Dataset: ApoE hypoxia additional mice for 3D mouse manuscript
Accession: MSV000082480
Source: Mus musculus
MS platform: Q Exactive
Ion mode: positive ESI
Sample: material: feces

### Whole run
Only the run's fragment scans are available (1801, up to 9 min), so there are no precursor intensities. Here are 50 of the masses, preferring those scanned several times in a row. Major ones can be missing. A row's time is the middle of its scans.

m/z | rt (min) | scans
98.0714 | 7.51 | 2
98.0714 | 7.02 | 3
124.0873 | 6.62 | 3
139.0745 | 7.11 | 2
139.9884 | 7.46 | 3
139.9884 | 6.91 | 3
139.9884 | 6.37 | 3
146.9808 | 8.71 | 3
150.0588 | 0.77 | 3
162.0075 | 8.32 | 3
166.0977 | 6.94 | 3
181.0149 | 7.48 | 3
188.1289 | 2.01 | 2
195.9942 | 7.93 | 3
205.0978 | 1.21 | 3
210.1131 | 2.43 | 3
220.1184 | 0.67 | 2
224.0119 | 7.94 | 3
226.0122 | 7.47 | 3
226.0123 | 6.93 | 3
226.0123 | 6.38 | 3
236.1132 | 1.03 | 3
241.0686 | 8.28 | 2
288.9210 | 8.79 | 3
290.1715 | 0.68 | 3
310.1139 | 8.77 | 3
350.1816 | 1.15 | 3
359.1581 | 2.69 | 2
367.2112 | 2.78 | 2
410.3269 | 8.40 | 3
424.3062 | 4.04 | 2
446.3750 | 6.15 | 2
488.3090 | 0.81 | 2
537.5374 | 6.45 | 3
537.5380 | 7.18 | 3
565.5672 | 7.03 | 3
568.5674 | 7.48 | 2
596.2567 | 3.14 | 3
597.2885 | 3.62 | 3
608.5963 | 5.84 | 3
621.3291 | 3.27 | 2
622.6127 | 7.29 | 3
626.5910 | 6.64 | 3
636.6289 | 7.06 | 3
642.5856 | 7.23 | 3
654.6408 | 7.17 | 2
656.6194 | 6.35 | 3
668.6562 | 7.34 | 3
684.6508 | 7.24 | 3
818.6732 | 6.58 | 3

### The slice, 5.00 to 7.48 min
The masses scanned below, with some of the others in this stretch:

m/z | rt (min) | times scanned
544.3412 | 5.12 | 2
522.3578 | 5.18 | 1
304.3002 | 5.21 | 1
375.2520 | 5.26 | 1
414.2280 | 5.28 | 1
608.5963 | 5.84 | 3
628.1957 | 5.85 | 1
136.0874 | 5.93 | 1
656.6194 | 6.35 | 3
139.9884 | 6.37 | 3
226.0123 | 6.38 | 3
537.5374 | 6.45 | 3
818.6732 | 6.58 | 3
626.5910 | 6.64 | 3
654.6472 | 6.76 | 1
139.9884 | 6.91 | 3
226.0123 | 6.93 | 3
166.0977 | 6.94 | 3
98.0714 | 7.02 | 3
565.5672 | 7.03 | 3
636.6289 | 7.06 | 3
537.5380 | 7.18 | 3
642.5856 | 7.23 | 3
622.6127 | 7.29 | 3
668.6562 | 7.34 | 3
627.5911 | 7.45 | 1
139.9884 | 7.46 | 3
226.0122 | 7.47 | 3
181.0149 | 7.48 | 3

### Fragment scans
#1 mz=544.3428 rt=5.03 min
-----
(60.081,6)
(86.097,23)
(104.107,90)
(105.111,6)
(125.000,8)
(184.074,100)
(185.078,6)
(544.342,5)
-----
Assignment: lysophosphatidylcholine; LPC 20:4; C28H50NO7P; [M+H]+. The chain is known only by its carbons and double bonds.
Peaks: 60.081 = C3H10N+; 86.097 = C5H12N+; 104.107 = C5H14NO+; 125.000 = C2H6O4P+; 184.074 = C5H15NO4P+; 544.342 = precursor

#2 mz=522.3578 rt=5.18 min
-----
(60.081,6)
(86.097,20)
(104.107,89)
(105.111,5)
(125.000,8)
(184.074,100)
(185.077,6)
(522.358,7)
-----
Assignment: Level 3: LPC 18:1 | C26H52NO7P | [M+H]+. Double-bond position and branching are not determined.
Peaks: 60.081 = C3H10N+; 86.097 = C5H12N+; 104.107 = C5H14NO+; 125.000 = C2H6O4P+; 184.074 = C5H15NO4P+; 522.358 = precursor

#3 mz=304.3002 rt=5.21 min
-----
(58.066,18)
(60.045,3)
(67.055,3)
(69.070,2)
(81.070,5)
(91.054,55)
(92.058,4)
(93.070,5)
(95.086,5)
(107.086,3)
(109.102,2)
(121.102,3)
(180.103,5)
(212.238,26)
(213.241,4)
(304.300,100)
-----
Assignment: [M]+ of C21H38N; probably Benzododecinium, CCCCCCCCCCCC[N+](C)(C)Cc1ccccc1 or a near isomer. Estimated probability 0.90. Class: Benzene and substituted derivatives.
Peaks: 58.066 = C3H8N+; 67.055 = C5H7+; 69.070 = C5H9+; 81.070 = C6H9+; 91.054 = C7H7+; 93.070 = C7H9+; 95.086 = C7H11+; 107.086 = C8H11+ (loss of C13H27N); 109.102 = C8H13+ (loss of C13H25N); 121.102 = C9H13+ (loss of C12H25N); 212.238 = C14H30N+ (loss of C7H8); 304.300 = precursor

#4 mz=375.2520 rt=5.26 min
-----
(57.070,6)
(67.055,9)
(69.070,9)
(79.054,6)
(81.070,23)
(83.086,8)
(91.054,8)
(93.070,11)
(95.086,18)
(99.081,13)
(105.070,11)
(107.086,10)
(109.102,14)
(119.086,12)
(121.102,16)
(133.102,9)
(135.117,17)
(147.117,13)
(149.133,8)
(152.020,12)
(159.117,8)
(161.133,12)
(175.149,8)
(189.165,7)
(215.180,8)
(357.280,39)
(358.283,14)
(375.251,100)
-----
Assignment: Best ion formula, uncertain: C21H36NaO4+. Estimated probability 0.54.
Peaks: 57.070 = C4H9+; 67.055 = C5H7+; 69.070 = C5H9+; 79.054 = C6H7+; 81.070 = C6H9+; 83.086 = C6H11+; 91.054 = C7H7+; 93.070 = C7H9+; 95.086 = C7H11+; 99.081 = C6H11O+; 105.070 = C8H9+; 107.086 = C8H11+; 109.102 = C8H13+; 119.086 = C9H11+; 121.102 = C9H13+; 133.102 = C10H13+; 135.117 = C10H15+; 147.117 = C11H15+; 149.133 = C11H17+; 159.117 = C12H15+; 161.133 = C12H17+; 175.149 = C13H19+; 189.165 = C14H21+ (loss of C7H15NaO4); 215.180 = C16H23+; 375.251 = precursor

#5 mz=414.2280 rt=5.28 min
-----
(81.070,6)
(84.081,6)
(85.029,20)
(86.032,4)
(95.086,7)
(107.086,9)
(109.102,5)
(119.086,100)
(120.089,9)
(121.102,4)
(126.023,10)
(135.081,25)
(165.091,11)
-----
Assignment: Likely formula C24H28O5 ([M+NH4]+, ion C24H32NO5+). A better scan would help confirm this. Estimated probability 0.89.
Peaks: 81.070 = C6H9+; 85.029 = C4H5O2+; 95.086 = C7H11+; 107.086 = C8H11+; 109.102 = C8H13+; 119.086 = C9H11+; 121.102 = C9H13+; 135.081 = C9H11O+; 165.091 = C10H13O2+

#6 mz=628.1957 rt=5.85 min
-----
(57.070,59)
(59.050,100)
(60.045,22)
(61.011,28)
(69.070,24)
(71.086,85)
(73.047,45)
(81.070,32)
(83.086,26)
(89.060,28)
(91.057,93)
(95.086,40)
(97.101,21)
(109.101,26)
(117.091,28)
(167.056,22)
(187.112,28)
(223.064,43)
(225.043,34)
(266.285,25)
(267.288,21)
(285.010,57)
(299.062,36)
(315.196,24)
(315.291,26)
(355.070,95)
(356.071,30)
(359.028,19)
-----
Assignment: Likely siloxane background ion. A better scan would help confirm this. Estimated probability 0.93.

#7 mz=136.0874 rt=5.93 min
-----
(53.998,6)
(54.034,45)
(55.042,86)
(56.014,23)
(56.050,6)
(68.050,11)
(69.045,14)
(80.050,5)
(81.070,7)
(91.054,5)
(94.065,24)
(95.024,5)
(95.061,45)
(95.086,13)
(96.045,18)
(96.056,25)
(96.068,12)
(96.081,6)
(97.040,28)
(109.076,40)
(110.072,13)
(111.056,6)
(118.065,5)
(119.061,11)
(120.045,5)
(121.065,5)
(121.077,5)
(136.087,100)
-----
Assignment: Best ion formula, uncertain: C7H10N3+. Estimated probability 0.90.
Peaks: 54.034 = C3H4N+ (loss of C4H6N2); 56.050 = C3H6N+ (loss of C4H4N2); 68.050 = C4H6N+ (loss of C3H4N2); 69.045 = C3H5N2+ (loss of C4H5N); 80.050 = C5H6N+ (loss of C2H4N2); 81.070 = C6H9+ (loss of CHN3); 94.065 = C6H8N+ (loss of CH2N2); 95.061 = C5H7N2+ (loss of C2H3N); 96.056 = C4H6N3+ (loss of C3H4); 96.081 = C6H10N+ (loss of CN2); 109.076 = C6H9N2+ (loss of HCN); 110.072 = C5H8N3+ (loss of C2H2); 119.061 = C7H7N2+ (loss of NH3); 136.087 = precursor

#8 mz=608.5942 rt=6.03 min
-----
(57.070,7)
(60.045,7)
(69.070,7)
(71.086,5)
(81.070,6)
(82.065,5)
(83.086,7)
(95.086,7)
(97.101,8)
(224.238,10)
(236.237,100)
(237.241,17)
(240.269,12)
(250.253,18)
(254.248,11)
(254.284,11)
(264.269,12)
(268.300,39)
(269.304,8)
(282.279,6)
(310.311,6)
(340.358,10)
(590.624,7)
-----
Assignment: Likely formula C39H77NO3 ([M+H]+, ion C39H78NO3+). Estimated probability 0.93. Class: Sphingolipids.
Peaks: 57.070 = C4H9+; 60.045 = C2H6NO+; 69.070 = C5H9+; 71.086 = C5H11+; 81.070 = C6H9+; 82.065 = C5H8N+; 83.086 = C6H11+; 95.086 = C7H11+; 97.101 = C7H13+; 224.238 = C15H30N+; 236.237 = C16H30N+; 240.269 = C16H34N+; 250.253 = C17H32N+; 254.248 = C16H32NO+; 254.284 = C17H36N+; 264.269 = C18H34N+; 268.300 = C18H38N+; 282.279 = C18H36NO+; 310.311 = C20H40NO+; 340.358 = C22H46NO+

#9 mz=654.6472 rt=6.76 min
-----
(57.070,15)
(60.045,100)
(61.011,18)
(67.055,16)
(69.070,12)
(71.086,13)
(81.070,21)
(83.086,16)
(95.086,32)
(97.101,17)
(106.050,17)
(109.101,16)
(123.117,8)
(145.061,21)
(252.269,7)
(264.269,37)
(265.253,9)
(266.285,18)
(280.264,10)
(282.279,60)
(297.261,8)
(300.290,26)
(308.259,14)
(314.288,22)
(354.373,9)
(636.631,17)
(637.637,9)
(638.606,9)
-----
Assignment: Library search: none. No formula scored well. Low-mass fragments fit 145.061 C5H9N2O3+, 123.117 C9H15+, 109.101 C8H13+, 106.050 C3H8NO3+, 97.101 C7H13+, 95.086 C7H11+, 83.086 C6H11+, 81.070 C6H9+, 71.086 C5H11+, 69.070 C5H9+, 67.055 C5H7+, 60.045 C2H6NO+, 57.070 C4H9+.

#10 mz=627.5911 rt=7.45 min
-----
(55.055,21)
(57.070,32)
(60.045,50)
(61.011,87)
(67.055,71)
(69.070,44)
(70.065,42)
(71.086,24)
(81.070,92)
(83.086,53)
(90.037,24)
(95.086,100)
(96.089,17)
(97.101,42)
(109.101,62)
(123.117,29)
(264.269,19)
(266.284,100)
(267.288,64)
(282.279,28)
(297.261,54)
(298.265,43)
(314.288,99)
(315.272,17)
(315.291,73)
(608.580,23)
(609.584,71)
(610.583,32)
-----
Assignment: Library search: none. No formula scored well. Low-mass fragments fit 123.117 C9H15+, 109.101 C8H13+, 97.101 C7H13+, 95.086 C7H11+, 83.086 C6H11+, 81.070 C6H9+, 71.086 C5H11+, 70.065 C4H8N+, 69.070 C5H9+, 67.055 C5H7+, 60.045 C2H6NO+, 57.070 C4H9+, 55.055 C4H7+. Often a marker: 70.065 (proline immonium); isomers are possible.

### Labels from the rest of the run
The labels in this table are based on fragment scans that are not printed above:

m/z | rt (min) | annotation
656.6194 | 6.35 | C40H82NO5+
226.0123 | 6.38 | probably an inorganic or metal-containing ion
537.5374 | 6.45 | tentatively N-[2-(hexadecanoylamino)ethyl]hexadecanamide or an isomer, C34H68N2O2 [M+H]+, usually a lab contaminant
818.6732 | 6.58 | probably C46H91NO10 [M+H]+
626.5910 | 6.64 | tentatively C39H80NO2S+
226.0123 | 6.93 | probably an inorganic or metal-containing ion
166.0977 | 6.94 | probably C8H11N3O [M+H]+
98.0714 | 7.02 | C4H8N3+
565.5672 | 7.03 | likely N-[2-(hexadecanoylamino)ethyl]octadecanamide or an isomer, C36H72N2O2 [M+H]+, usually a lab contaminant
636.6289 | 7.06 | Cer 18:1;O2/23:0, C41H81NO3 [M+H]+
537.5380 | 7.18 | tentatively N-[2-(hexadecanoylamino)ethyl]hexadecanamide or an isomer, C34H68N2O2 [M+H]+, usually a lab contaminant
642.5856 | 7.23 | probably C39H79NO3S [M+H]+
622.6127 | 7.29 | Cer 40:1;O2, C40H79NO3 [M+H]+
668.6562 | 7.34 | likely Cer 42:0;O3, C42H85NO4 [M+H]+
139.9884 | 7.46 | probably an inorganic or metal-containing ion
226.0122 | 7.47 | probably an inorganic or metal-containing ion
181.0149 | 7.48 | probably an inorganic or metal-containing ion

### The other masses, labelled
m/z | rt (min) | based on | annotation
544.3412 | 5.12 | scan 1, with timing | LPC 20:4, C28H50NO7P [M+H]+, though it may just be [M+Na]+ of the molecule that gives 522.3578 (LPC 18:1)
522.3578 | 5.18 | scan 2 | LPC 18:1, C26H52NO7P [M+H]+
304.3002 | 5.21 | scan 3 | likely Benzododecinium or an isomer, C21H38N [M]+, usually a lab contaminant
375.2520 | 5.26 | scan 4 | tentatively C21H36NaO4+
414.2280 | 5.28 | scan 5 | probably C24H28O5 [M+NH4]+
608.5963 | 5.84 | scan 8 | probably C39H77NO3 [M+H]+
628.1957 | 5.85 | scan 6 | probably a siloxane background ion
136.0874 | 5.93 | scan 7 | tentatively C7H10N3+
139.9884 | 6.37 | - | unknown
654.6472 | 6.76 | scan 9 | unknown
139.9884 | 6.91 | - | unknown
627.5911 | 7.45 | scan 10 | unknown